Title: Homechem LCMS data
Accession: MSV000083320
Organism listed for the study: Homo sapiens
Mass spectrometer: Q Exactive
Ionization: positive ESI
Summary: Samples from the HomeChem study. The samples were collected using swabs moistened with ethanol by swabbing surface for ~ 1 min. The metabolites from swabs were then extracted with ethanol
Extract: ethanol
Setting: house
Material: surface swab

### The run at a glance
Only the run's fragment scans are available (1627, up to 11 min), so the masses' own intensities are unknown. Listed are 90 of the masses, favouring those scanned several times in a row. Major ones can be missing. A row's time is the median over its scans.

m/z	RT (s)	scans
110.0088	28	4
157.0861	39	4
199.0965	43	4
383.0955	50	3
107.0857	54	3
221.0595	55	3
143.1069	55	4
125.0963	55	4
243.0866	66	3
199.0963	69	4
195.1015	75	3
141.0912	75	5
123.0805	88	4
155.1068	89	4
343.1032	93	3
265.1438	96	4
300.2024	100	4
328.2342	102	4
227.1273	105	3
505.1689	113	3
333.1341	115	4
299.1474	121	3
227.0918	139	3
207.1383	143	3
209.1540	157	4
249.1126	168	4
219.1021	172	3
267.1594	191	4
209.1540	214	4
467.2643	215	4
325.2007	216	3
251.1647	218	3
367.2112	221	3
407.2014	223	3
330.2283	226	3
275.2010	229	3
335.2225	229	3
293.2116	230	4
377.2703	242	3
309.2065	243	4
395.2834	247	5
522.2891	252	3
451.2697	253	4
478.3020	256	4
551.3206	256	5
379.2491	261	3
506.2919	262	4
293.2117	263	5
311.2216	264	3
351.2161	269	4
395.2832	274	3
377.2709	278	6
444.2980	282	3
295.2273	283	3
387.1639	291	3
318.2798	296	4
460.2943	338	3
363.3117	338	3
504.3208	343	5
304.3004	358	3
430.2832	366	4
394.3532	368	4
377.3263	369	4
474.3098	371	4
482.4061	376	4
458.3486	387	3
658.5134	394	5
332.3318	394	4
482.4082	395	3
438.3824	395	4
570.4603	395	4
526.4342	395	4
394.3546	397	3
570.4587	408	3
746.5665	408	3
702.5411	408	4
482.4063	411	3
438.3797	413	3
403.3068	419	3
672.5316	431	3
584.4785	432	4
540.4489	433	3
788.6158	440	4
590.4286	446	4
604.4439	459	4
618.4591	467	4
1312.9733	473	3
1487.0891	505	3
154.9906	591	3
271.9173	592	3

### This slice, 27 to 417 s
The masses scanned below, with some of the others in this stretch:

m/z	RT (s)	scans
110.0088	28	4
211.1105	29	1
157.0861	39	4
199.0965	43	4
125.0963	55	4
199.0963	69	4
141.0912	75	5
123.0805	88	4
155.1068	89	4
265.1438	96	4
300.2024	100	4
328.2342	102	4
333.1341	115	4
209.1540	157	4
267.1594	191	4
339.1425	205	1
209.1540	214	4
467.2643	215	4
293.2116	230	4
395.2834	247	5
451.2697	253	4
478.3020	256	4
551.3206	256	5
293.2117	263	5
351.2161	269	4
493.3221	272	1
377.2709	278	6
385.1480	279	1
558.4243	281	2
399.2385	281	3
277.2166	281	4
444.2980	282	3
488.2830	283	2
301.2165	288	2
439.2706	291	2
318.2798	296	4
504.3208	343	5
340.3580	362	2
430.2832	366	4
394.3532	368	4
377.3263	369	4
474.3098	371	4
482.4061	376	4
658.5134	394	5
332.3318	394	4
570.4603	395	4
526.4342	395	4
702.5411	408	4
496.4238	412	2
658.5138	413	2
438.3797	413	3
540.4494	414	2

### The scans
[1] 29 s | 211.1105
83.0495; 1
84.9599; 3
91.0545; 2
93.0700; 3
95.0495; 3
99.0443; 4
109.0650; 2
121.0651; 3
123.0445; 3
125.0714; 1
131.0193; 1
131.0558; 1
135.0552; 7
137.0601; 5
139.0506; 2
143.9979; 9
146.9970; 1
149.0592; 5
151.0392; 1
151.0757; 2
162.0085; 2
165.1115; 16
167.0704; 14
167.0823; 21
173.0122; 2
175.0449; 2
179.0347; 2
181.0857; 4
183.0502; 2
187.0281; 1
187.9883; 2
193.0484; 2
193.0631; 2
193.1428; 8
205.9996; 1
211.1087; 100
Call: Low-mass fragments fit 121.0651 C8H9O+, 109.0650 C7H9O+, 95.0495 C6H7O+, 93.0700 C7H9+, 91.0545 C7H7+, 83.0495 C5H7O+.

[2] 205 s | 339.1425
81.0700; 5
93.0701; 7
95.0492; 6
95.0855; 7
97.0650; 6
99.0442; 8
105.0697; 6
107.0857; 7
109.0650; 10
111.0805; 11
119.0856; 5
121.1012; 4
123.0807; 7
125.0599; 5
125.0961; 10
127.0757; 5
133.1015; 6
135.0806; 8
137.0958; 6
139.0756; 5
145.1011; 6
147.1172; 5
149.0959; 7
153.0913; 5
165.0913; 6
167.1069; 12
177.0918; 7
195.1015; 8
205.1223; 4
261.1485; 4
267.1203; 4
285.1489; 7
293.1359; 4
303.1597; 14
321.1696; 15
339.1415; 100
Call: Likely formula C15H24O7 ([M+Na]+, ion C15H24NaO7+). This ion alone may not settle the call.
Peaks:
  81.0700 C6H9+
  93.0701 C7H9+
  95.0492 C6H7O+
  95.0855 C7H11+
  97.0650 C6H9O+
  99.0442 C5H7O2+
  105.0697 C8H9+
  107.0857 C8H11+
  109.0650 C7H9O+
  111.0805 C7H11O+
  119.0856 C9H11+
  121.1012 C9H13+
  123.0807 C8H11O+
  125.0599 C7H9O2+
  125.0961 C8H13O+
  127.0757 C7H11O2+
  133.1015 C10H13+
  135.0806 C9H11O+
  137.0958 C9H13O+
  139.0756 C8H11O2+
  145.1011 C11H13+
  147.1172 C11H15+
  149.0959 C10H13O+
  153.0913 C9H13O2+
  165.0913 C10H13O2+
  167.1069 C10H15O2+
  177.0918 C11H13O2+
  195.1015 C11H15O3+
  205.1223 C13H17O2+
  267.1203 C12H20NaO5+ (C3H4O2 lost)
  293.1359 C14H22NaO5+ (CH2O2 lost)
  339.1415 C15H24NaO7+ precursor

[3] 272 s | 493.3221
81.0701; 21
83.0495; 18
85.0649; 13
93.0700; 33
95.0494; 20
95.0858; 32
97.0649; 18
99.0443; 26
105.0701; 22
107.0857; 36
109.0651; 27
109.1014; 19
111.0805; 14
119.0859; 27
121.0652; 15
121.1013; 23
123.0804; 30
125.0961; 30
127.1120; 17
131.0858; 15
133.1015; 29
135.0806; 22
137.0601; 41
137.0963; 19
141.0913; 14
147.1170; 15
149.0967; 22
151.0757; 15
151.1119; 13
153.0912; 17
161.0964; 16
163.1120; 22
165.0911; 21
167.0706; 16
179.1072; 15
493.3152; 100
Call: Low-mass fragments fit 167.0706 C9H11O3+, 163.1120 C11H15O+, 151.1119 C10H15O+, 151.0757 C9H11O2+, 149.0967 C10H13O+, 147.1170 C11H15+, 141.0913 C8H13O2+, 137.0963 C9H13O+, 137.0601 C8H9O2+, 135.0806 C9H11O+, 133.1015 C10H13+, 131.0858 C10H11+, 127.1120 C8H15O+, 125.0961 C8H13O+, 123.0804 C8H11O+, 121.1013 C9H13+, 121.0652 C8H9O+, 119.0859 C9H11+, 111.0805 C7H11O+, 109.1014 C8H13+, 109.0651 C7H9O+, 107.0857 C8H11+, 105.0701 C8H9+, 99.0443 C5H7O2+, 97.0649 C6H9O+, 95.0858 C7H11+, 95.0494 C6H7O+, 93.0700 C7H9+, 85.0649 C5H9O+, 83.0495 C5H7O+, 81.0701 C6H9+. Candidate ion formulas, none certain: C26H45N4O3S+ 0.11.

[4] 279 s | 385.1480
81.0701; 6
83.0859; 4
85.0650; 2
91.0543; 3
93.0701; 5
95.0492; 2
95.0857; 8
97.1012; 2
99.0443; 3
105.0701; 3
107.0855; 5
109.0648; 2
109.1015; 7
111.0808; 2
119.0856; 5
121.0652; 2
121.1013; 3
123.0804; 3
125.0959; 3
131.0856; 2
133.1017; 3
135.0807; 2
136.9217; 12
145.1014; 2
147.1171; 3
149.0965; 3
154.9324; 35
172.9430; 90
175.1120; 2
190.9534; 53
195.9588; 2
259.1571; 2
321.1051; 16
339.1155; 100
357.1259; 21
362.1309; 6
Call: Low-mass fragments fit 109.1015 C8H13+, 107.0855 C8H11+, 95.0857 C7H11+, 81.0701 C6H9+.

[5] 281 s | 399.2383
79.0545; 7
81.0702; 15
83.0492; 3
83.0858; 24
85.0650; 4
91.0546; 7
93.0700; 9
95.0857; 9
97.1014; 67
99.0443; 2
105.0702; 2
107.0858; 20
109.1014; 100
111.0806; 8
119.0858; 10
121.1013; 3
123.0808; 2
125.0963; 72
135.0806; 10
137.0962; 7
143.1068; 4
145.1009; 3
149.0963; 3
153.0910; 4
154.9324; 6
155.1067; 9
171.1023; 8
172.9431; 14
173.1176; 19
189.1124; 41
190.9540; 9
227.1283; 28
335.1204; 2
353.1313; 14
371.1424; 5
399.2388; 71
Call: Likely formula C21H34O7 ([M+H]+, ion C21H35O7+).
Peaks:
  79.0545 C6H7+
  81.0702 C6H9+
  83.0858 C6H11+
  85.0650 C5H9O+
  91.0546 C7H7+
  93.0700 C7H9+
  95.0857 C7H11+
  97.1014 C7H13+
  107.0858 C8H11+
  109.1014 C8H13+
  111.0806 C7H11O+
  119.0858 C9H11+
  125.0963 C8H13O+
  135.0806 C9H11O+
  137.0962 C9H13O+
  143.1068 C8H15O2+
  153.0910 C9H13O2+
  155.1067 C9H15O2+
  171.1023 C9H15O3+
  173.1176 C9H17O3+
  189.1124 C9H17O4+
  227.1283 C12H19O4+
  399.2388 C21H35O7+ precursor

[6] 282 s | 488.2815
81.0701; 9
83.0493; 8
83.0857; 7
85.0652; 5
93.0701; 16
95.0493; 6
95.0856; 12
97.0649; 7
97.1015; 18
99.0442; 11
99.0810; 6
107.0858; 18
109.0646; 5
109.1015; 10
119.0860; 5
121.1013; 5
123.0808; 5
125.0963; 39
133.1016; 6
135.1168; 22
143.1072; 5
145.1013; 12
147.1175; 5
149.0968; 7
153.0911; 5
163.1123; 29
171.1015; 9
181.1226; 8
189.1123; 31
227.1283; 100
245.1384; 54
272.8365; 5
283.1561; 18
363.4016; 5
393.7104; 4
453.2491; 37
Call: Low-mass fragments fit 171.1015 C9H15O3+, 163.1123 C11H15O+, 149.0968 C10H13O+, 145.1013 C11H13+, 135.1168 C10H15+, 133.1016 C10H13+, 125.0963 C8H13O+, 123.0808 C8H11O+, 119.0860 C9H11+, 109.1015 C8H13+, 107.0858 C8H11+, 99.0810 C6H11O+, 99.0442 C5H7O2+, 97.1015 C7H13+, 97.0649 C6H9O+, 95.0856 C7H11+, 95.0493 C6H7O+, 93.0701 C7H9+, 85.0652 C5H9O+, 83.0857 C6H11+, 83.0493 C5H7O+, 81.0701 C6H9+.

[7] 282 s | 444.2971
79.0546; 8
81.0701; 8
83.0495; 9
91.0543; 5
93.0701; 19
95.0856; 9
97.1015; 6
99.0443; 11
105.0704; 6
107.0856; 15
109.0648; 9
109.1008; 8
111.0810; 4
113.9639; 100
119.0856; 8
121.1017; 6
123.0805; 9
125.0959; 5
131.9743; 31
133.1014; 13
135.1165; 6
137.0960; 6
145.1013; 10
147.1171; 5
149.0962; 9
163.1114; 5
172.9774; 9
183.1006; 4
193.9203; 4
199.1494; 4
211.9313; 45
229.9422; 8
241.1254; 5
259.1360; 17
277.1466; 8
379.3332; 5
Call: Best ion formula, uncertain: C23H42NO7+. This scan alone may not settle the call. Some main peaks are unassigned, so the spectrum may be mixed.

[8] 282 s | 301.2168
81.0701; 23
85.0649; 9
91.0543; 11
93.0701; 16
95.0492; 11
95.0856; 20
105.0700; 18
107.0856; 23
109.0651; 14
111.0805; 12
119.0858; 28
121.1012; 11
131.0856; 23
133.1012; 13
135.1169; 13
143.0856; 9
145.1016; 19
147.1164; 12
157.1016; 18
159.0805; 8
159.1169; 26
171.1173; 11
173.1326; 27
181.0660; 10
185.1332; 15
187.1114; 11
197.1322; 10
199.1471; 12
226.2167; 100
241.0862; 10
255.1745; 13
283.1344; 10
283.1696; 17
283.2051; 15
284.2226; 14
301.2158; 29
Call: Ion formula C20H29O2+; adduct and structure open.
Peaks:
  81.0701 C6H9+
  85.0649 C5H9O+
  91.0543 C7H7+
  93.0701 C7H9+
  95.0492 C6H7O+
  95.0856 C7H11+
  105.0700 C8H9+
  107.0856 C8H11+
  109.0651 C7H9O+
  111.0805 C7H11O+
  119.0858 C9H11+
  121.1012 C9H13+
  131.0856 C10H11+
  133.1012 C10H13+
  135.1169 C10H15+
  143.0856 C11H11+
  145.1016 C11H13+
  147.1164 C11H15+
  157.1016 C12H13+
  159.0805 C11H11O+
  159.1169 C12H15+
  171.1173 C13H15+
  173.1326 C13H17+
  185.1332 C14H17+
  187.1114 C13H15O+
  197.1322 C15H17+
  255.1745 C18H23O+ (C2H6O lost)
  283.2051 C20H27O+ (H2O lost)
  301.2158 C20H29O2+ precursor

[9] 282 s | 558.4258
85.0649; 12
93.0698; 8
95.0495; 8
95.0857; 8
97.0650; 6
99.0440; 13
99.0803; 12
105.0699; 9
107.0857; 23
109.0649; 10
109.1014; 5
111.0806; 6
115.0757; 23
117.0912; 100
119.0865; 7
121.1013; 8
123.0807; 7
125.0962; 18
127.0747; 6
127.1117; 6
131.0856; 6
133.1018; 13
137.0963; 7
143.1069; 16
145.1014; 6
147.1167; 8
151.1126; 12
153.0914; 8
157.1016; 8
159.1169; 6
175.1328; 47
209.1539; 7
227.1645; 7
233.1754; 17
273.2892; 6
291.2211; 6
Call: Low-mass fragments fit 159.1169 C12H15+, 157.1016 C12H13+, 153.0914 C9H13O2+, 147.1167 C11H15+, 145.1014 C11H13+, 143.1069 C8H15O2+, 137.0963 C9H13O+, 133.1018 C10H13+, 131.0856 C10H11+, 127.1117 C8H15O+, 125.0962 C8H13O+, 123.0807 C8H11O+, 121.1013 C9H13+, 117.0912 C6H13O2+, 115.0757 C6H11O2+, 111.0806 C7H11O+, 109.1014 C8H13+, 109.0649 C7H9O+, 107.0857 C8H11+, 105.0699 C8H9+, 99.0803 C6H11O+, 99.0440 C5H7O2+, 97.0650 C6H9O+, 95.0857 C7H11+, 95.0495 C6H7O+, 93.0698 C7H9+, 85.0649 C5H9O+.

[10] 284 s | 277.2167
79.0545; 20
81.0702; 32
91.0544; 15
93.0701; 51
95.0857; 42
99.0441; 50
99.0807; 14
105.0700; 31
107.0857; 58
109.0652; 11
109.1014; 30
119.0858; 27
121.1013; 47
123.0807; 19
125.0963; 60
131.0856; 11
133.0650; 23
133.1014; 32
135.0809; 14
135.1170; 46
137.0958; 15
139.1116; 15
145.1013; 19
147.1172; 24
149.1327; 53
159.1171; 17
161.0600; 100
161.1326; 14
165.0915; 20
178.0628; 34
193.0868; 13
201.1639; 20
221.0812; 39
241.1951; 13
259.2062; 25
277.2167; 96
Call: Ion formula C18H29O2+; adduct and structure open.
Peaks:
  79.0545 C6H7+
  81.0702 C6H9+
  91.0544 C7H7+
  93.0701 C7H9+
  95.0857 C7H11+
  99.0441 C5H7O2+
  99.0807 C6H11O+
  105.0700 C8H9+
  107.0857 C8H11+
  109.0652 C7H9O+
  109.1014 C8H13+
  119.0858 C9H11+
  121.1013 C9H13+
  123.0807 C8H11O+
  125.0963 C8H13O+
  131.0856 C10H11+
  133.0650 C9H9O+
  133.1014 C10H13+
  135.0809 C9H11O+
  135.1170 C10H15+
  137.0958 C9H13O+
  139.1116 C9H15O+
  145.1013 C11H13+
  147.1172 C11H15+
  149.1327 C11H17+
  159.1171 C12H15+
  161.1326 C12H17+
  165.0915 C10H13O2+
  201.1639 C15H21+ (C3H8O2 lost)
  241.1951 C18H25+ (2 H2O lost)
  259.2062 C18H27O+ (H2O lost)
  277.2167 C18H29O2+ precursor

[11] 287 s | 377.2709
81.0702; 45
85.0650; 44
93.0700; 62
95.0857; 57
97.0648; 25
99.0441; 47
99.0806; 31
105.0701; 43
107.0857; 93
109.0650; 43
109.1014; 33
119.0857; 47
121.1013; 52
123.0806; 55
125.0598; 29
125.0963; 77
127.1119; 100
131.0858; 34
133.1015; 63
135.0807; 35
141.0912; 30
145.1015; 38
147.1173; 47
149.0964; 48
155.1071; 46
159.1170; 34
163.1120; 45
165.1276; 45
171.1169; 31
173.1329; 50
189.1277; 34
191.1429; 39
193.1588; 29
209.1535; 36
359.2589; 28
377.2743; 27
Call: Best ion formula, uncertain: C23H37O4+. This scan alone may not settle the call.
Peaks:
  81.0702 C6H9+
  85.0650 C5H9O+
  93.0700 C7H9+
  95.0857 C7H11+
  97.0648 C6H9O+
  99.0441 C5H7O2+
  99.0806 C6H11O+
  105.0701 C8H9+
  107.0857 C8H11+
  109.0650 C7H9O+
  109.1014 C8H13+
  119.0857 C9H11+
  121.1013 C9H13+
  123.0806 C8H11O+
  125.0598 C7H9O2+
  125.0963 C8H13O+
  127.1119 C8H15O+
  131.0858 C10H11+
  133.1015 C10H13+
  135.0807 C9H11O+
  141.0912 C8H13O2+
  145.1015 C11H13+
  147.1173 C11H15+
  149.0964 C10H13O+
  155.1071 C9H15O2+
  159.1170 C12H15+
  163.1120 C11H15O+
  165.1276 C11H17O+
  171.1169 C13H15+
  173.1329 C13H17+
  189.1277 C13H17O+
  191.1429 C13H19O+
  193.1588 C13H21O+
  209.1535 C13H21O2+
  359.2589 C23H35O3+ (H2O lost)

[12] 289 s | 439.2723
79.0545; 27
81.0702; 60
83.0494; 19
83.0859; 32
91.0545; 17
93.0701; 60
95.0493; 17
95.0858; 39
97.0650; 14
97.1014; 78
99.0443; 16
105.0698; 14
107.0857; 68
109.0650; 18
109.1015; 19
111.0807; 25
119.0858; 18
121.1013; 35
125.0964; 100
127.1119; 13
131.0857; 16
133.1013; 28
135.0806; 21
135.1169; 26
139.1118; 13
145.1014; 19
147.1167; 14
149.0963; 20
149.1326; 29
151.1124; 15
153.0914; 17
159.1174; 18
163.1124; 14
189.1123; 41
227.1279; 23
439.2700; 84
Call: Candidate ion formulas, none certain: C21H43O7S+ 0.55. Top candidate: [M+H]+ of C21H42O7S. Assuming C21H43O7S+: fragment formulas: 227.1279 C12H19O4+, 189.1123 C9H17O4+, 163.1124 C11H15O+, 159.1174 C12H15+, 153.0914 C9H13O2+, 151.1124 C10H15O+, 149.1326 C11H17+, 149.0963 C10H13O+, 147.1167 C11H15+, 145.1014 C11H13+, 139.1118 C9H15O+, 135.1169 C10H15+, 135.0806 C9H11O+, 133.1013 C10H13+, 131.0857 C10H11+, 127.1119 C8H15O+, 125.0964 C8H13O+, 121.1013 C9H13+, 119.0858 C9H11+, 111.0807 C7H11O+, 109.1015 C8H13+, 109.0650 C7H9O+, 107.0857 C8H11+, 105.0698 C8H9+, 99.0443 C5H7O2+, 97.1014 C7H13+, 97.0650 C6H9O+, 95.0858 C7H11+, 95.0493 C6H7O+, 93.0701 C7H9+, 91.0545 C7H7+, 83.0859 C6H11+, 83.0494 C5H7O+, 81.0702 C6H9+, 79.0545 C6H7+.

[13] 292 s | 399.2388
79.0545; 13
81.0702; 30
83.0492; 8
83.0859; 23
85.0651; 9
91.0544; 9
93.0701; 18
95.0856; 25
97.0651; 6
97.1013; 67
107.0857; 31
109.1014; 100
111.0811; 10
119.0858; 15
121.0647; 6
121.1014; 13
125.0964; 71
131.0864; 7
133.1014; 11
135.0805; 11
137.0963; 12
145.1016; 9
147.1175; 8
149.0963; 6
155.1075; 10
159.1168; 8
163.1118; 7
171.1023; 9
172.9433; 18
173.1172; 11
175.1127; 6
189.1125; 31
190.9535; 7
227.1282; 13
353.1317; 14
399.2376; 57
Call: Best ion formula, uncertain: C21H35O7+. This scan alone may not settle the call.
Peaks:
  79.0545 C6H7+
  81.0702 C6H9+
  83.0492 C5H7O+
  83.0859 C6H11+
  85.0651 C5H9O+
  91.0544 C7H7+
  93.0701 C7H9+
  95.0856 C7H11+
  97.0651 C6H9O+
  97.1013 C7H13+
  107.0857 C8H11+
  109.1014 C8H13+
  111.0811 C7H11O+
  119.0858 C9H11+
  121.0647 C8H9O+
  121.1014 C9H13+
  125.0964 C8H13O+
  131.0864 C10H11+
  133.1014 C10H13+
  135.0805 C9H11O+
  137.0963 C9H13O+
  145.1016 C11H13+
  147.1175 C11H15+
  149.0963 C10H13O+
  155.1075 C9H15O2+
  159.1168 C12H15+
  163.1118 C11H15O+
  171.1023 C9H15O3+
  173.1172 C9H17O3+
  175.1127 C12H15O+
  189.1125 C9H17O4+
  227.1282 C12H19O4+
  399.2376 C21H35O7+ precursor

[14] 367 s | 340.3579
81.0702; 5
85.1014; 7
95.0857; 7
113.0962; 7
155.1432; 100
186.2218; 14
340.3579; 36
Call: Ion formula C22H46NO+; adduct and structure open.
Peaks:
  81.0702 C6H9+
  85.1014 C6H13+
  95.0857 C7H11+
  113.0962 C7H13O+
  155.1432 C10H19O+
  186.2218 C12H28N+
  340.3579 C22H46NO+ precursor

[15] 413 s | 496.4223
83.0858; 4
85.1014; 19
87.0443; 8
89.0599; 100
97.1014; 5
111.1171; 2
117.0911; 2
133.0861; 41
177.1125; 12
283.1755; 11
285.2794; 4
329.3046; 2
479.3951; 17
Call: Tentatively 3,6,9,12,15,18-Hexaoxadotriacontan-1-ol, CCCCCCCCCCCCCCOCCOCCOCCOCCOCCOCCO or a related isomer (C26H54O7, [M+NH4]+).
Peaks:
  85.1014 C6H13+
  87.0443 C4H7O2+
  97.1014 C7H13+
  283.1755 C12H27O7+
  479.3951 C26H55O7+ (NH3 lost)

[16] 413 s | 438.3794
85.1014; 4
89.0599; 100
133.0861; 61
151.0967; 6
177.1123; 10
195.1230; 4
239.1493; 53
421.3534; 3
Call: Likely formula C23H48O6 ([M+NH4]+, ion C23H52NO6+). Class: Organooxygen compounds.
Peaks:
  85.1014 C6H13+
  151.0967 C6H15O4+
  195.1230 C8H19O5+
  239.1493 C10H23O6+
Possible structures for C23H48O6 [M+NH4]+ (probability):
  2-[2-[2-[2-(2-tridecoxyethoxy)ethoxy]ethoxy]ethoxy]ethanol, CCCCCCCCCCCCCOCCOCCOCCOCCOCCO 0.20
  CCCCCCCCCCCC(C)OCCOCCOCCOCCOCCO (in silico) 0.11
  none of these 0.69

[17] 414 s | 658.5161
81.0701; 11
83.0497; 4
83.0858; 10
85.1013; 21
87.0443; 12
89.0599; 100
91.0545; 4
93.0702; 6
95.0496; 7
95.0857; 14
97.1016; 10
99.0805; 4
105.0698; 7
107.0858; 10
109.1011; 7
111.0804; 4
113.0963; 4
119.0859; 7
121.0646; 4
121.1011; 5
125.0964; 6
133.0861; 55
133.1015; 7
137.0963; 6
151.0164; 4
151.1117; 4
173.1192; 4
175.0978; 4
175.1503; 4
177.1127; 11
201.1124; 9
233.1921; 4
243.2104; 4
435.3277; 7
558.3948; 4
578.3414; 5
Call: Low-mass fragments fit 137.0963 C9H13O+, 133.1015 C10H13+, 133.0861 C6H13O3+, 125.0964 C8H13O+, 121.1011 C9H13+, 119.0859 C9H11+, 109.1011 C8H13+, 107.0858 C8H11+, 105.0698 C8H9+, 97.1016 C7H13+, 95.0857 C7H11+, 95.0496 C6H7O+, 93.0702 C7H9+, 89.0599 C4H9O2+, 87.0443 C4H7O2+, 85.1013 C6H13+, 83.0858 C6H11+, 81.0701 C6H9+. Commonly read as 133.0861 (polyethylene glycol unit), 89.0599 (polyethylene glycol unit), though other structures fit.

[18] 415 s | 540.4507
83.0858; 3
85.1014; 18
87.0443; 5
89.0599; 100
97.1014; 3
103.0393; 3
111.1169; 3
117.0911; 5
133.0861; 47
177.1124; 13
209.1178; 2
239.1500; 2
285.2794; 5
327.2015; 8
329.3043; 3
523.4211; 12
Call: Tentatively CCCCCCCCCCCCCCOCCOCCOCCOCCOCCOCCOCCO or a related isomer (C28H58O8, [M+NH4]+). Class: Organooxygen compounds.
Peaks:
  85.1014 C6H13+
  87.0443 C4H7O2+
  117.0911 C6H13O2+
  285.2794 C18H37O2+
  327.2015 C14H31O8+
  523.4211 C28H59O8+ (NH3 lost)

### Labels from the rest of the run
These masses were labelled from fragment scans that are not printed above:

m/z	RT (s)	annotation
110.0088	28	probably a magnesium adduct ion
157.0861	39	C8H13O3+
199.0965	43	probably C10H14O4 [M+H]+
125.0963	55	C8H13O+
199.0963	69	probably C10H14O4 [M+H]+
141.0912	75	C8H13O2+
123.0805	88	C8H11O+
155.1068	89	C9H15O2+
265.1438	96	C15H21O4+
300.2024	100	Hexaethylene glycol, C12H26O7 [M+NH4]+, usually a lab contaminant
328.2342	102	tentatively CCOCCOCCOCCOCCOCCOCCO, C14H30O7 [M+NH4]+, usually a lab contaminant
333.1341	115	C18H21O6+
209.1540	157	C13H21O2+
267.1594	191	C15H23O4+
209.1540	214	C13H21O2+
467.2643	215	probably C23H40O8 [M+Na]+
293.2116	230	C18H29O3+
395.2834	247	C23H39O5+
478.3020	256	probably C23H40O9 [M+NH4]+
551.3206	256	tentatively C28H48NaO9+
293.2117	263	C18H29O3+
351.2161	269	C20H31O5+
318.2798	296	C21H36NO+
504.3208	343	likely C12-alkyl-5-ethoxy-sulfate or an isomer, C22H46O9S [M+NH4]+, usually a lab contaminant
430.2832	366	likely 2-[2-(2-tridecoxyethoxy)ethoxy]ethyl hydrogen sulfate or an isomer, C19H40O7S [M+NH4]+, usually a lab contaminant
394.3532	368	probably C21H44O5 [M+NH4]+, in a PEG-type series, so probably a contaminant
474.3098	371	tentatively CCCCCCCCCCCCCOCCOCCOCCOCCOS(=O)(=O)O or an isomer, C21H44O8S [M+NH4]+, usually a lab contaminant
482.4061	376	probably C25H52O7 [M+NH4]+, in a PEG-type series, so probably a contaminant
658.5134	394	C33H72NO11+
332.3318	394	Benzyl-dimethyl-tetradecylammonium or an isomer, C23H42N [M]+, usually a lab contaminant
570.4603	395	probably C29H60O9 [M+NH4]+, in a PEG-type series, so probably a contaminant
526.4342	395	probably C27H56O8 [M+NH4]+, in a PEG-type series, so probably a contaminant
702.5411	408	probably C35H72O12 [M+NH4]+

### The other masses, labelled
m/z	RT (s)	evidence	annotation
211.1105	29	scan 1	unknown
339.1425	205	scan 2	probably C15H24O7 [M+Na]+
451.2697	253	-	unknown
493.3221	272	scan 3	unknown
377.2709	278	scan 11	tentatively C23H37O4+
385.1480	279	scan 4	unknown
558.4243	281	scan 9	unknown
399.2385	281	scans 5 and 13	probably C21H34O7 [M+H]+
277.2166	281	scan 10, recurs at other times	C18H29O2+ (perhaps background, or a peak's tail)
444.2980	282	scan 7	tentatively C23H42NO7+ (the spectrum may be mixed)
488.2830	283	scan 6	unknown
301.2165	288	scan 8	C20H29O2+
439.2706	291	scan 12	unknown
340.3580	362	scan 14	C22H46NO+
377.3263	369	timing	probably [M+H]+ of the molecule that gives 394.3532 (C21H44O5), in a PEG-type series, so probably a contaminant
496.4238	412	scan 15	tentatively 3,6,9,12,15,18-Hexaoxadotriacontan-1-ol or an isomer, C26H54O7 [M+NH4]+, usually a lab contaminant
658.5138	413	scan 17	unknown
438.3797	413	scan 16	probably C23H48O6 [M+NH4]+, in a PEG-type series, so probably a contaminant
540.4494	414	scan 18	tentatively CCCCCCCCCCCCCCOCCOCCOCCOCCOCCOCCOCCO or an isomer, C28H58O8 [M+NH4]+, usually a lab contaminant

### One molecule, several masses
- At 368 s, 2 masses probably come from one molecule, C21H44O5, in a PEG-type series, so probably a contaminant: 394.3532 [M+NH4]+ and 377.3263 [M+H]+.